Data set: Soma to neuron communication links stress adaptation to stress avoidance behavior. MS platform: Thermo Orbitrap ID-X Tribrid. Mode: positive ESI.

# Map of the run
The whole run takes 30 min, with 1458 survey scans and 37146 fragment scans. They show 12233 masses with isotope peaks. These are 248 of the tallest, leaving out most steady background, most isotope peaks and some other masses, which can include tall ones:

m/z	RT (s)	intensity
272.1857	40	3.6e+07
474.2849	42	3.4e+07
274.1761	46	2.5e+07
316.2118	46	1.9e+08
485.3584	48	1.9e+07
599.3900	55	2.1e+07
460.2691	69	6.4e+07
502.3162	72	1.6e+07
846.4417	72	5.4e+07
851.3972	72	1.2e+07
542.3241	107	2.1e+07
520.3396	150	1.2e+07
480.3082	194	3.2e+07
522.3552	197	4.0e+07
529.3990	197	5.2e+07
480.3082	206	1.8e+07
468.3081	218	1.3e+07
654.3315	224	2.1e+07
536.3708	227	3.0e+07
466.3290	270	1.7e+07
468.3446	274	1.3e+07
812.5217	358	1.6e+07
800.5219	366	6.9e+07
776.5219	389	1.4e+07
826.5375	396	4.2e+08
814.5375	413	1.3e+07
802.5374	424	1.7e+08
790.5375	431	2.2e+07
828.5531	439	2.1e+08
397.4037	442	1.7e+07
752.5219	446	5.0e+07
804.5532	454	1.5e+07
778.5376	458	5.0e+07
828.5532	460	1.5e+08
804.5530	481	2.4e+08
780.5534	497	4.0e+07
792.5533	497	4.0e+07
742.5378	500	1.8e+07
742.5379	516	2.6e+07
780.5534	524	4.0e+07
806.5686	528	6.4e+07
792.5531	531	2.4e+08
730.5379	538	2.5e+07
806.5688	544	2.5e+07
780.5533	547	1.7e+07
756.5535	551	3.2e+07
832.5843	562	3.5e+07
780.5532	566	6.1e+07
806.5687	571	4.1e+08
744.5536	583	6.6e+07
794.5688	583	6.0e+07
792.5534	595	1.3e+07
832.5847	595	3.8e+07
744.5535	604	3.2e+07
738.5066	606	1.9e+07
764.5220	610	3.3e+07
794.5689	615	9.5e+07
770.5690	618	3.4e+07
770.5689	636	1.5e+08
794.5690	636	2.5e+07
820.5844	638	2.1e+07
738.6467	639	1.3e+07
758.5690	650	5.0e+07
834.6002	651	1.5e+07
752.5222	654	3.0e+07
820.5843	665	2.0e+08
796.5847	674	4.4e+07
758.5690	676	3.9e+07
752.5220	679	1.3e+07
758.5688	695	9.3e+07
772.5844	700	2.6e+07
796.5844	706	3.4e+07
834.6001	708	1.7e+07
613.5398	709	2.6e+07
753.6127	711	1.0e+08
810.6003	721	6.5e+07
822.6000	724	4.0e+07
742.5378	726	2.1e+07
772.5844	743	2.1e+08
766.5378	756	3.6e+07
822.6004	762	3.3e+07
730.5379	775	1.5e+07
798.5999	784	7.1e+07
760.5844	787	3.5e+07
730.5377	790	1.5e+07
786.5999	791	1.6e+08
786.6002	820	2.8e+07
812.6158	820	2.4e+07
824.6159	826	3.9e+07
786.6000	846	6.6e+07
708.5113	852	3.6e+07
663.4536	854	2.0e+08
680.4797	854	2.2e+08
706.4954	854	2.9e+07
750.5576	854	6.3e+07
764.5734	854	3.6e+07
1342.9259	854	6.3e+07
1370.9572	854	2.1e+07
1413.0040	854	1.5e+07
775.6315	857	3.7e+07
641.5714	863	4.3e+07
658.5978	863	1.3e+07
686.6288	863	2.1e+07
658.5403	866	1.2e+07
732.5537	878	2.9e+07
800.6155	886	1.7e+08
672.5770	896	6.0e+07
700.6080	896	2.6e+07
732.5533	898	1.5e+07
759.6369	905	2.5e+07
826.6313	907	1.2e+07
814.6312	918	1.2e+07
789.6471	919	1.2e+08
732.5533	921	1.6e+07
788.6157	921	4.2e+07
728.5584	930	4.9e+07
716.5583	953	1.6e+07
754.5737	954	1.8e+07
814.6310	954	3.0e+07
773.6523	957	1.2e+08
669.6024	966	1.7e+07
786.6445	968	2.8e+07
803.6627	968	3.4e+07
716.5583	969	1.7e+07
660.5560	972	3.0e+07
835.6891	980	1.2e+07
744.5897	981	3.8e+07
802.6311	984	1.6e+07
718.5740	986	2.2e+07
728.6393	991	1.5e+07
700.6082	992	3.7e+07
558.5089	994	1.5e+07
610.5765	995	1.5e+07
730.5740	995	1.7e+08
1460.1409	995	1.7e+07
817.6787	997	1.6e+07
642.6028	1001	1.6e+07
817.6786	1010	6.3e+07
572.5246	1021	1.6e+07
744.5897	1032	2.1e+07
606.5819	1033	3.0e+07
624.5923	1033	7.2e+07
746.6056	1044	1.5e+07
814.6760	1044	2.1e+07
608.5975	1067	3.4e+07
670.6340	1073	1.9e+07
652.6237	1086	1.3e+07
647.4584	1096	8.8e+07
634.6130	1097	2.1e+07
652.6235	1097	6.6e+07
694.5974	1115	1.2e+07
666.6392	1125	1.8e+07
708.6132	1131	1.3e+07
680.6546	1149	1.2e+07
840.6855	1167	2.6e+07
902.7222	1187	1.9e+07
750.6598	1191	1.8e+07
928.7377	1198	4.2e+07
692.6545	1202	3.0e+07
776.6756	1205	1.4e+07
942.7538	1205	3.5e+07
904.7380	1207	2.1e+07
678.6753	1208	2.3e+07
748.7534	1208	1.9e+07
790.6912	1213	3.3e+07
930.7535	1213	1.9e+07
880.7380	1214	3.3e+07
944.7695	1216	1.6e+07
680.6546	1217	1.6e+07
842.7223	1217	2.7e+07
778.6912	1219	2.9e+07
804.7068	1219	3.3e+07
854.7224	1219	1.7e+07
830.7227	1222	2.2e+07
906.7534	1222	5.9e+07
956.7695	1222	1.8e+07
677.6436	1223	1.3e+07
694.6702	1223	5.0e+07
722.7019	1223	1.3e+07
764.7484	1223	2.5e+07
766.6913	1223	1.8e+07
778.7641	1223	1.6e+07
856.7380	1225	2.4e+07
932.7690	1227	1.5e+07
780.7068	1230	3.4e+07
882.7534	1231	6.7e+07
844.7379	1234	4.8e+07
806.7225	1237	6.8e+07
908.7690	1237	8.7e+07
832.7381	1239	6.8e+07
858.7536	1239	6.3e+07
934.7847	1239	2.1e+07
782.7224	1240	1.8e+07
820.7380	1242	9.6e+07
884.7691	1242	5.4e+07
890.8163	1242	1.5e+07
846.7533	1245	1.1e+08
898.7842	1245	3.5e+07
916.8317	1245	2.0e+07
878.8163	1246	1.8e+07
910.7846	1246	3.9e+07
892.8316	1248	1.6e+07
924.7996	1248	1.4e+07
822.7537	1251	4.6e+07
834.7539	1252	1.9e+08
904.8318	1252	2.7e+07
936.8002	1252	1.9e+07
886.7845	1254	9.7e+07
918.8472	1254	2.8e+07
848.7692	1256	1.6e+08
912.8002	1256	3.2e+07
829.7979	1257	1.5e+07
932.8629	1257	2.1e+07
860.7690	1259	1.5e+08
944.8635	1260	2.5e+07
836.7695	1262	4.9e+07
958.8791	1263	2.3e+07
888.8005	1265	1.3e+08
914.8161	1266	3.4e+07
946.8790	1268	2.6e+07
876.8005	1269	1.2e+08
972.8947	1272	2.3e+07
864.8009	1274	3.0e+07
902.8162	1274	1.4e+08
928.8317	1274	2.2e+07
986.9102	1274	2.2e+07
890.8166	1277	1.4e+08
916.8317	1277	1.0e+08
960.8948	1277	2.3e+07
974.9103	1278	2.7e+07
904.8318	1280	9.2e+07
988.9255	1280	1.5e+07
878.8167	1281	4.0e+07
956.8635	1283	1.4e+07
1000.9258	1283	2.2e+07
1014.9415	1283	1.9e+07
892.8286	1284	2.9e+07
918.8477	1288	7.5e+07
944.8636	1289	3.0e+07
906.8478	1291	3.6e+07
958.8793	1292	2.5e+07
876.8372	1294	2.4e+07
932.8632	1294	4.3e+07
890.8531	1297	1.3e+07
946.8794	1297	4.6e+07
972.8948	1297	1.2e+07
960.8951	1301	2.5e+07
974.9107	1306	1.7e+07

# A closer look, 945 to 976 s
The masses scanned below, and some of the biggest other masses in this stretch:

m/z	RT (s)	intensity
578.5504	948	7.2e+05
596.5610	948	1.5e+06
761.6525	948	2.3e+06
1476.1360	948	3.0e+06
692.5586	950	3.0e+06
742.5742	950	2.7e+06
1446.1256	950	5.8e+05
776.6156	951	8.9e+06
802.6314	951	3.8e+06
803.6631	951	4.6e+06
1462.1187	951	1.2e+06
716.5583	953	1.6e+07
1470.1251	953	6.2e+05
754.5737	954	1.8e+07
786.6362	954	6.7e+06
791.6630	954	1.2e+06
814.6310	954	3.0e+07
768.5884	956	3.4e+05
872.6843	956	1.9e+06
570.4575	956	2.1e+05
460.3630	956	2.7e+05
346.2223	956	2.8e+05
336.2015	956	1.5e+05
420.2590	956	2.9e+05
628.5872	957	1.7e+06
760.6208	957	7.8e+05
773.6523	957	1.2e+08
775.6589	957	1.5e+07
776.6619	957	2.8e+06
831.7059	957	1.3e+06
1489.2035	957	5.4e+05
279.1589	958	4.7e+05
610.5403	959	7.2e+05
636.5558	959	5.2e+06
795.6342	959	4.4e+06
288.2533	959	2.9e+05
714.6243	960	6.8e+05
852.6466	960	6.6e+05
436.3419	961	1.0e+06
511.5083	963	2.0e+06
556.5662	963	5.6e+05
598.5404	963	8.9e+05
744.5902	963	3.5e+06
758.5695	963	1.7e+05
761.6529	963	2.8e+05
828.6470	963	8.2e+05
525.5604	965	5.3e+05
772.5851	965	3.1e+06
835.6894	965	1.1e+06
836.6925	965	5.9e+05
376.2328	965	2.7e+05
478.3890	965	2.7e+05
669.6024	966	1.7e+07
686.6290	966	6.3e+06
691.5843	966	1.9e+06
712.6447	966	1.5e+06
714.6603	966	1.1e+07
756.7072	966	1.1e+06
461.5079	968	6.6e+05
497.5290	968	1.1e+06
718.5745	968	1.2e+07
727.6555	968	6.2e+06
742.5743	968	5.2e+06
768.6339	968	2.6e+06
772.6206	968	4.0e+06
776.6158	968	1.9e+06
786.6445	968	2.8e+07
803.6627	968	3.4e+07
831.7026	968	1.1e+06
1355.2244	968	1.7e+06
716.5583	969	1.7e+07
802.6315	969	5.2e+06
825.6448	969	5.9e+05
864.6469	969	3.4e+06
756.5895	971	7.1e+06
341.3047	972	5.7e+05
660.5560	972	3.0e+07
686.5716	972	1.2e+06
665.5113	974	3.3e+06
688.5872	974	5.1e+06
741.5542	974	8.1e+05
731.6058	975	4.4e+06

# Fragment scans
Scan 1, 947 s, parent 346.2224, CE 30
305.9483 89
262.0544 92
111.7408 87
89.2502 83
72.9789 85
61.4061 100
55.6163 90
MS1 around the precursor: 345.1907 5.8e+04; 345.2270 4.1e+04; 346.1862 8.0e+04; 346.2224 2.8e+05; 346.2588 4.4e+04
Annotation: Ion formula probably C17H32NO6+. A better scan would help confirm this. Much of the strong signal is not assigned to this ion.

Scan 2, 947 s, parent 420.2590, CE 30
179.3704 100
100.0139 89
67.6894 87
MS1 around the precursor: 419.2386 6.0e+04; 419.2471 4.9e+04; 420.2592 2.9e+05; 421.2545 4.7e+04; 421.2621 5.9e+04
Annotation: Ion formula probably C20H38NO8+. A better scan would help confirm this. Much of the strong signal is not assigned to this ion.

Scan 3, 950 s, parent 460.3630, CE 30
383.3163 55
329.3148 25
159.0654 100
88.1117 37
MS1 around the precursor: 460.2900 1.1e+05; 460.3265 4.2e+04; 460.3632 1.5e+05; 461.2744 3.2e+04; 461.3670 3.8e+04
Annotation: Ion formula C25H50NO6+; adduct and structure open.
Fragment ions: 159.0654 C7H11O4+

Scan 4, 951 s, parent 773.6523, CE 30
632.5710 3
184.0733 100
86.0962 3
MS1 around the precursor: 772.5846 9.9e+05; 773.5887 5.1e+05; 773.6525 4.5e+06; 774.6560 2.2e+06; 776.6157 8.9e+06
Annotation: Level 3: SM 39:1;O2 | C44H89N2O6P | [M+H]+.
Fragment ions: 184.0733 C5H15NO4P+

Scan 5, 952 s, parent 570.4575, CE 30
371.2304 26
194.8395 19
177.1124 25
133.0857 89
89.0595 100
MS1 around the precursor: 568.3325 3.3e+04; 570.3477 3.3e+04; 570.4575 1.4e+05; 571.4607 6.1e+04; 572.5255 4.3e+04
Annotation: Ion C29H64NO9+, likely [M+NH4]+ of C29H60O9; structure open. Class: Organooxygen compounds.
Fragment ions: 177.1124 C8H17O4+; 133.0857 C6H13O3+; 89.0595 C4H9O2+
Structure candidates for C29H60O9 [M+NH4]+, most likely first: CCCCCCCCCCCC(C)OCCOCCOCCOCCOCCOCCOCCOCCO: 0.26; CCCCCCCCCCCCCOCCOCCOCCOCCOCCOCCOCCOCCO: 0.14; CCCCCCCCCCC(CC)OCCOCCOCCOCCOCCOCCOCCOCCO (in silico): 0.04; CCCCCCC(CCCCCC)OCCOCCOCCOCCOCCOCCOCCOCCO (in silico): 0.03; other: 0.53

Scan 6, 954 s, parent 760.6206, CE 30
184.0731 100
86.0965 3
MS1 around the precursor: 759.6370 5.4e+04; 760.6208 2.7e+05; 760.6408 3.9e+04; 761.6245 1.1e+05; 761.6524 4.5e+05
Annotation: Level 3: PC O-35:1 | C43H86NO7P | [M+H]+.
Fragment ions: 184.0731 C5H15NO4P+

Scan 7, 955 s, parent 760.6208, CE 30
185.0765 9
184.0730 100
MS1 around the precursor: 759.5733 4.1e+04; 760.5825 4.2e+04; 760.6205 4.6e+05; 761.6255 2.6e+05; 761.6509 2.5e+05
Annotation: ether phosphatidylcholine; PC O-35:1; C43H86NO7P; [M+H]+.
Fragment ions: 184.0730 C5H15NO4P+

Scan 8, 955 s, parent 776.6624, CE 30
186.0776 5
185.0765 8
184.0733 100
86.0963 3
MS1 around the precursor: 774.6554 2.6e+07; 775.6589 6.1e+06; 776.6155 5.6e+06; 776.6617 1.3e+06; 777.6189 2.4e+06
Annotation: Ion formula probably C43H91N3O6P+. This ion alone may not settle the call. The spectrum may be mixed.
Fragment ions: 184.0733 C5H15NO4P+

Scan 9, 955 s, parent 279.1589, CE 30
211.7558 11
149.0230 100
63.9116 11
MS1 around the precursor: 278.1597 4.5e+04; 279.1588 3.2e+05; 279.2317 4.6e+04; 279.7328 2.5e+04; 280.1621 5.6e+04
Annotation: Ion formula C16H23O4+; adduct and structure open. Class: Benzene and substituted derivatives.
Fragment ions: 149.0230 C8H5O3+ (loss of C8H18O)
Structure candidates for C16H22O4 [M+H]+, most likely first: Dibutyl phthalate, CCCCOC(=O)c1ccccc1C(=O)OCCCC: 0.26; Octyl hydrogen phthalate, CCCCCCCCOC(=O)c1ccccc1C(=O)O: 0.05; Diisobutyl phthalate, CC(C)COC(=O)c1ccccc1C(=O)OCC(C)C: 0.04; other: 0.65

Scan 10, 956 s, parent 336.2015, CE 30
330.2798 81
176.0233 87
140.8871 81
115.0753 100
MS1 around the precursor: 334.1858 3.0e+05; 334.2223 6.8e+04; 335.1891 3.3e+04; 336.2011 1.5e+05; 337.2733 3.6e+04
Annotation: Ion formula probably C15H30NO7+. This ion alone may not settle the call. Much of the strong signal is not assigned to this ion.

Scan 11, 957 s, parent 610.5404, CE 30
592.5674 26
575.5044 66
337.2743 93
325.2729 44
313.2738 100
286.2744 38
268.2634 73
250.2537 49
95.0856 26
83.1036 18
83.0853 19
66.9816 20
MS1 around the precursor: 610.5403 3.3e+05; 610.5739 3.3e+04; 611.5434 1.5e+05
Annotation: Ion formula C37H72NO5+; adduct and structure open. Class: Glycerolipids.
Fragment ions: 325.2729 C20H37O3+; 313.2738 C19H37O3+; 286.2744 C17H36NO2+; 268.2634 C17H34NO+; 95.0856 C7H11+; 83.0853 C6H11+

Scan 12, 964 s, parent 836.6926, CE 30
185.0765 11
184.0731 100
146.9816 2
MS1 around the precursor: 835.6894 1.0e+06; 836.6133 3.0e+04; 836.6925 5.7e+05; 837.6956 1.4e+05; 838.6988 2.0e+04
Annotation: Ion formula C46H96N2O8P+; adduct and structure open. What was isolated is the M+1 isotope of that ion.

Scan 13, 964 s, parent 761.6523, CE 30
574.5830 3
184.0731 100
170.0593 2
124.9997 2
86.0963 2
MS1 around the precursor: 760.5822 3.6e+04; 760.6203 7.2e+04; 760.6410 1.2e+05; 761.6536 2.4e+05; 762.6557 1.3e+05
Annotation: sphingomyelin; SM 38:0;O2; C43H89N2O6P; [M+H]+. Only the total of carbons and double bonds is known.
Fragment ions: 184.0731 C5H15NO4P+

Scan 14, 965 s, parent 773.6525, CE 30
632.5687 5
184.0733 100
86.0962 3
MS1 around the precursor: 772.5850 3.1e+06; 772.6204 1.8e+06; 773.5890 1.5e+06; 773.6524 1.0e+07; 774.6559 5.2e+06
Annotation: Lipid: SM 39:1;O2 (C44H89N2O6P, [M+H]+).
Fragment ions: 184.0733 C5H15NO4P+

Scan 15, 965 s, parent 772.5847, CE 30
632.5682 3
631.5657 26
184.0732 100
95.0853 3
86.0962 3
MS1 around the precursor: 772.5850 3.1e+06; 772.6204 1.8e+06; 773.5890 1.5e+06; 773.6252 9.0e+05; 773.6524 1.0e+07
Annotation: Ion formula C43H83NO8P+; adduct and structure open. Class: Glycerophospholipids.
Fragment ions: 631.5657 C41H75O4+ (loss of C2H8NO4P); 184.0732 C5H15NO4P+

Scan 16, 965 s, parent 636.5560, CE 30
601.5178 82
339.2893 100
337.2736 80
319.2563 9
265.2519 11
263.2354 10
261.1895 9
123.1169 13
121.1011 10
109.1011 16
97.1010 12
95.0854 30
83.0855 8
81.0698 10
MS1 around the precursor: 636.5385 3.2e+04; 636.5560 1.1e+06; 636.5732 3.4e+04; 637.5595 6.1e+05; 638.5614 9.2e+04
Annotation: diacylglycerol; DG 18:1_18:2; C39H70O5; [M+NH4]+.
Fragment ions: 601.5178 C39H69O4+ (loss of H2O + NH3); 339.2893 C21H39O3+; 337.2736 C21H37O3+; 265.2519 C18H33O+; 263.2354 C18H31O+; 123.1169 C9H15+; 121.1011 C9H13+; 109.1011 C8H13+; 97.1010 C7H13+; 95.0854 C7H11+; 83.0855 C6H11+; 81.0698 C6H9+

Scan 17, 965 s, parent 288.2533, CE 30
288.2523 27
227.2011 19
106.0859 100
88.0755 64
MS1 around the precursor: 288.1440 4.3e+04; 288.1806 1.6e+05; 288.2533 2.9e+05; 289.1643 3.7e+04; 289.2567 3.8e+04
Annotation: Lauryl diethanolamide, CCCCCCCCCCCC(=O)N(CCO)CCO or a close isomer (C16H33NO3, [M+H]+). Class: Fatty Acyls.
Fragment ions: 288.2523 C16H34NO3+ precursor; 106.0859 C4H12NO2+ (loss of C12H22O); 88.0755 C4H10NO+
Structure candidates for C16H33NO3 [M+H]+, most likely first: Lauryl diethanolamide, CCCCCCCCCCCC(=O)N(CCO)CCO: 0.16; other: 0.84

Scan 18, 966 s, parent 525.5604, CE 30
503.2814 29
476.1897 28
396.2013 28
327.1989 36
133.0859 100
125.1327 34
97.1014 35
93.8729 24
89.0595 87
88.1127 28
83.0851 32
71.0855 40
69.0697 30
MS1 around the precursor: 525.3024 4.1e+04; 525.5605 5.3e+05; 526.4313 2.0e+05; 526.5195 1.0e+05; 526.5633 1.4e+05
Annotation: By mass alone: 133.0859 C6H13O3+, 125.1327 C9H17+, 97.1014 C7H13+, 89.0595 C4H9O2+, 83.0851 C6H11+, 71.0855 C5H11+, 69.0697 C5H9+. No formula scored well. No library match.

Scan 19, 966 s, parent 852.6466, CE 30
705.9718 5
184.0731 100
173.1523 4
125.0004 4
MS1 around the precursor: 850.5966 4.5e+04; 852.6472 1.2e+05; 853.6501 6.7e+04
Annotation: Ion C49H91NO8P+, likely [M+H]+ of C49H90NO8P; structure open. Class: Glycerophospholipids.
Fragment ions: 184.0731 C5H15NO4P+; 173.1523 C10H21O2+; 125.0004 C2H6O4P+

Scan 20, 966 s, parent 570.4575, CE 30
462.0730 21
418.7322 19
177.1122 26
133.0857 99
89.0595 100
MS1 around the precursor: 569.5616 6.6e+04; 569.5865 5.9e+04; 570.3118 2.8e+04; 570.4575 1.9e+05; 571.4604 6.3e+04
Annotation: [M+NH4]+ of C29H60O9; a weak lead is CCCCCCCCCCCCCOCCOCCOCCOCCOCCOCCOCCOCCO or something close to it. A better scan would help confirm this.
Fragment ions: 177.1122 C8H17O4+; 133.0857 C6H13O3+; 89.0595 C4H9O2+

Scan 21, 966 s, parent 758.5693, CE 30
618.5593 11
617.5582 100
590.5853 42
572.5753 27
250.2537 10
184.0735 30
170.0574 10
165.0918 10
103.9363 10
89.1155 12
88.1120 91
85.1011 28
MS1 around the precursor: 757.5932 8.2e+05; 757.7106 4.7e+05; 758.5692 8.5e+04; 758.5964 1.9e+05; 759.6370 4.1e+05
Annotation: Ion formula probably C42H81NO8P+. Class: Glycerophospholipids. The spectrum may be mixed.
Fragment ions: 590.5853 C39H76NO2+ (loss of C3H5O6P); 572.5753 C39H74NO+ (loss of C3H7O7P); 184.0735 C5H15NO4P+; 170.0574 C4H13NO4P+; 88.1120 C5H14N+; 85.1011 C6H13+

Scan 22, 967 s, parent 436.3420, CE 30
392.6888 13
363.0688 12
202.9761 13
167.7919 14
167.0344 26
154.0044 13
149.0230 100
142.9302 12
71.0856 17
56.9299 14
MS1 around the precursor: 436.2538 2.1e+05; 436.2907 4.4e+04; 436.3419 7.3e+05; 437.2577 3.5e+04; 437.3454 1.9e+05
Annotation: Ion C26H46NO4+, likely [M+NH4]+ of C26H42O4; structure open. Class: Benzene and substituted derivatives. A better scan would help confirm this.
Fragment ions: 167.0344 C8H7O4+; 149.0230 C8H5O3+; 71.0856 C5H11+

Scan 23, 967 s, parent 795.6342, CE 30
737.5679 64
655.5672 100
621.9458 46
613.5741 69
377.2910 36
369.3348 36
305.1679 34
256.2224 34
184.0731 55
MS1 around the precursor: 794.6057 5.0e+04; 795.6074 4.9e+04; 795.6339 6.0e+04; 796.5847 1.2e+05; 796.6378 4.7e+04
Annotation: This mass peaks at the same time as that of scan 4, and the two masses fit one molecule, C44H89N2O6P, as [M+H]+ there and [M+Na]+ here. The ion is then C44H89N2NaO6P+.
Fragment ions: 369.3348 C23H45O3+

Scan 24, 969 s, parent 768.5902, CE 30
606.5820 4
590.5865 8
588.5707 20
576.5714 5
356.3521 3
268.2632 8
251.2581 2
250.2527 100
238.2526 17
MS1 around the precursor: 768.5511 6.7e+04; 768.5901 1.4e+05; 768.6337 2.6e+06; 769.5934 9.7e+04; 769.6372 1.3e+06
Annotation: Ion formula probably C44H83NO7P+. A better scan would help confirm this. The spectrum may be mixed.
Fragment ions: 606.5820 C39H76NO3+ (loss of C5H7O4P); 590.5865 C39H76NO2+ (loss of C5H7O5P); 588.5707 C39H74NO2+ (loss of C5H9O5P); 576.5714 C38H74NO2+ (loss of C6H9O5P); 268.2632 C17H34NO+; 250.2527 C17H32N+; 238.2526 C16H32N+

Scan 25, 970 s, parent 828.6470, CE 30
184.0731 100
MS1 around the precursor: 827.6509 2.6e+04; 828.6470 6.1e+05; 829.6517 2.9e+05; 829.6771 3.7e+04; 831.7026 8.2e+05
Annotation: Ion formula probably C47H91NO8P+.
Fragment ions: 184.0731 C5H15NO4P+

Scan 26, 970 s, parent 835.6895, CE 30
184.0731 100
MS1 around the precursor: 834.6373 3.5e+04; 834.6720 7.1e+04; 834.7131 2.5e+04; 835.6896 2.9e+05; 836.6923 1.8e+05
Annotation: Ion formula probably C46H96N2O8P+. Class: Glycerophospholipids.
Fragment ions: 184.0731 C5H15NO4P+

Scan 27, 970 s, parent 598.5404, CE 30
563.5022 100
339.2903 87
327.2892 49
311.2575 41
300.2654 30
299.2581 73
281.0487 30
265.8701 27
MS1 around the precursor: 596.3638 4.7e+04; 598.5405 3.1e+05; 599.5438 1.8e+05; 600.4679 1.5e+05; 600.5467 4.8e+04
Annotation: Fragments are those of a diacylglycerol. Mass fits DG 33:1, C36H68O5, as [M+NH4]+. Sum composition; the individual chains are not resolved.
Fragment ions: 563.5022 C36H67O4+ (loss of H2O + NH3); 327.2892 C20H39O3+; 311.2575 C19H35O3+; 299.2581 C18H35O3+

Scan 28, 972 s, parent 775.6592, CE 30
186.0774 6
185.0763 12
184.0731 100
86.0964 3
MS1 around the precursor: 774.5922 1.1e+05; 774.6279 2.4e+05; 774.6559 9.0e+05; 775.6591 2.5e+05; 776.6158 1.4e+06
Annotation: Tentatively the lipid SM 39:1;O2 (C44H89N2O6P, [M+H]+). What was isolated is the M+2 isotope of that ion.

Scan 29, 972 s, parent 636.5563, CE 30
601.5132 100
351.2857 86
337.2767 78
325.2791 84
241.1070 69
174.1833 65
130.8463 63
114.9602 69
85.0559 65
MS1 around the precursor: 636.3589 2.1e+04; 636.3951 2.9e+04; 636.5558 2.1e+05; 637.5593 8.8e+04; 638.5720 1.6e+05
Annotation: Ion formula probably C39H74NO5+. Much of the strong signal is not assigned to this ion.

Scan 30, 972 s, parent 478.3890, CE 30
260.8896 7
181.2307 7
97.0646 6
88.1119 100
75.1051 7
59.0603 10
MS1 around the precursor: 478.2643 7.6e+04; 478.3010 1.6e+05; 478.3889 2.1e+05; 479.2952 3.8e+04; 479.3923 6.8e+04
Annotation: Ion formula probably C29H52NO4+. The spectrum may be mixed.
Fragment ions: 97.0646 C6H9O+; 88.1119 C5H14N+

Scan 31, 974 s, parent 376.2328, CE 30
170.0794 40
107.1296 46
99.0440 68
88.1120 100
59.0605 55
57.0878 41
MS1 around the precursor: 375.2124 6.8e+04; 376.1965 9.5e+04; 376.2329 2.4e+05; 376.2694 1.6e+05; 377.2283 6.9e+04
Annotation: Ion formula probably C18H34NO7+. A better scan would help confirm this. Much of the strong signal is not assigned to this ion. The spectrum may be mixed.

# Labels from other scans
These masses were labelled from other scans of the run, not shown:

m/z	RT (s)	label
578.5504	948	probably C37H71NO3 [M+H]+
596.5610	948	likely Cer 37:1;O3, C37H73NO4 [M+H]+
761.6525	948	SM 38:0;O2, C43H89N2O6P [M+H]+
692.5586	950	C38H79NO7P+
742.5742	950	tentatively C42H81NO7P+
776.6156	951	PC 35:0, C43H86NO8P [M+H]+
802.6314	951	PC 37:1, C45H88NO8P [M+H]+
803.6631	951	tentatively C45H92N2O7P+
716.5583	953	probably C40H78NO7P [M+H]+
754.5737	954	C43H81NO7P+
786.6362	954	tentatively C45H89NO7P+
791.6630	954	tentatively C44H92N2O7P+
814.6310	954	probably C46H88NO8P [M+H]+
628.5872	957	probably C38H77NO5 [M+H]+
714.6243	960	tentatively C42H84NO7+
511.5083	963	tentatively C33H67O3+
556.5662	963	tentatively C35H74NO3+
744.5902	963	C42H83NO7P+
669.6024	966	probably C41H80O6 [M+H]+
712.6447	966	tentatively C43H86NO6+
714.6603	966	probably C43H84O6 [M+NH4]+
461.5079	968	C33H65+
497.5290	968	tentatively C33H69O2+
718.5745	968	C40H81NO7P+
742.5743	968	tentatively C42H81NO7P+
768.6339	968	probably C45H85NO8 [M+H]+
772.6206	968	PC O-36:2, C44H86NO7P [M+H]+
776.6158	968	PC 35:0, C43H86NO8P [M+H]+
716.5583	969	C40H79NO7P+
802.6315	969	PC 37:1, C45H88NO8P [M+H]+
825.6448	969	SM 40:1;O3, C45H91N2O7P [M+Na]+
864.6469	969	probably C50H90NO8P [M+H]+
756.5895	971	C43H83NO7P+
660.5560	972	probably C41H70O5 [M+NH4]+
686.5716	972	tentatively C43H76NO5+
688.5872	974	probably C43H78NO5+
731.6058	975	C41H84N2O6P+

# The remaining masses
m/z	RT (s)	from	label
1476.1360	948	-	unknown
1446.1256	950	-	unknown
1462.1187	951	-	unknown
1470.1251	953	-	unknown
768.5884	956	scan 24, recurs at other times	tentatively C44H83NO7P+ (the spectrum may be mixed) (perhaps background, or a peak's tail)
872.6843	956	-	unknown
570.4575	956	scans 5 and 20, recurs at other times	tentatively CCCCCCCCCCCCCOCCOCCOCCOCCOCCOCCOCCOCCO or an isomer, C29H60O9 [M+NH4]+, usually a lab contaminant (perhaps background, or a peak's tail)
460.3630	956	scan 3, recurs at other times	C25H50NO6+ (perhaps background, or a peak's tail)
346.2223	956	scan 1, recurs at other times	tentatively C17H32NO6+ (the spectrum may be mixed) (perhaps background, or a peak's tail)
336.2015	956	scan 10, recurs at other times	tentatively C15H30NO7+ (the spectrum may be mixed) (perhaps background, or a peak's tail)
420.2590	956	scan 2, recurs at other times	tentatively C20H38NO8+ (the spectrum may be mixed) (perhaps background, or a peak's tail)
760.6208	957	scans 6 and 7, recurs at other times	PC O-35:1, C43H86NO7P [M+H]+ (perhaps background, or a peak's tail)
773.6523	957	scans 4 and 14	SM 39:1;O2, C44H89N2O6P [M+H]+
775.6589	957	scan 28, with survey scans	probably an isotope peak of 773.6523
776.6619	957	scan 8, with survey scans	probably an isotope peak of 773.6523, and not the ion that its scan alone suggests
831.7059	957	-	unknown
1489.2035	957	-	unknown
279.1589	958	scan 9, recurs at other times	C16H23O4+ (perhaps background, or a peak's tail)
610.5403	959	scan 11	C37H72NO5+
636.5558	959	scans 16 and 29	DG 18:1_18:2, C39H70O5 [M+NH4]+
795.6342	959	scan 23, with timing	probably [M+Na]+ of the molecule that gives 773.6523 (SM 39:1;O2)
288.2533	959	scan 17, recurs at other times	Lauryl diethanolamide or an isomer, C16H33NO3 [M+H]+, usually a lab contaminant (perhaps background, or a peak's tail)
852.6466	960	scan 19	probably C49H90NO8P [M+H]+
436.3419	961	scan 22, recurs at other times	probably C26H42O4 [M+NH4]+ (perhaps background, or a peak's tail)
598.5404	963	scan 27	DG 33:1, C36H68O5 [M+NH4]+
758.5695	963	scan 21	tentatively C42H81NO8P+ (the spectrum may be mixed)
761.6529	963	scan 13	SM 38:0;O2, C43H89N2O6P [M+H]+
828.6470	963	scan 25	tentatively C47H91NO8P+
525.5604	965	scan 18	unknown
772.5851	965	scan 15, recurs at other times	C43H83NO8P+ (perhaps background, or a peak's tail)
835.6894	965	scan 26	tentatively C46H96N2O8P+
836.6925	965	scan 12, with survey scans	probably an isotope peak of 835.6894
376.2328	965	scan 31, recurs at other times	tentatively C18H34NO7+ (the spectrum may be mixed) (perhaps background, or a peak's tail)
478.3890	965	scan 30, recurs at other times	tentatively C29H52NO4+ (the spectrum may be mixed) (perhaps background, or a peak's tail)
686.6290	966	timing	probably [M+NH4]+ of the molecule that gives 669.6024 (C41H80O6)
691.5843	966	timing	probably [M+Na]+ of the molecule that gives 669.6024 (C41H80O6)
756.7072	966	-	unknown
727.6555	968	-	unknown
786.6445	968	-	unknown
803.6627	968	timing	probably [M+H]+ of the molecule that gives 825.6448 (SM 40:1;O3)
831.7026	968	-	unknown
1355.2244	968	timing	probably [2M+NH4]+ of the molecule that gives 669.6024 (C41H80O6)
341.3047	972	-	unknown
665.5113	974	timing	probably [M+Na]+ of the molecule that gives 660.5560 (C41H70O5)
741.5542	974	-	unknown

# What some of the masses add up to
- At 957 s, 2 masses probably come from one molecule, SM 39:1;O2 (C44H89N2O6P): 773.6523 [M+H]+ and 795.6342 [M+Na]+.
- At 966 s, 4 masses probably come from one molecule, C41H80O6: 669.6024 [M+H]+, 691.5843 [M+Na]+, 686.6290 [M+NH4]+ and 1355.2244 [2M+NH4]+.
- At 969 s, 2 masses probably come from one molecule, SM 40:1;O3 (C45H91N2O7P): 825.6448 [M+Na]+ and 803.6627 [M+H]+.
- At 972 s, 2 masses probably come from one molecule, C41H70O5: 660.5560 [M+NH4]+ and 665.5113 [M+Na]+.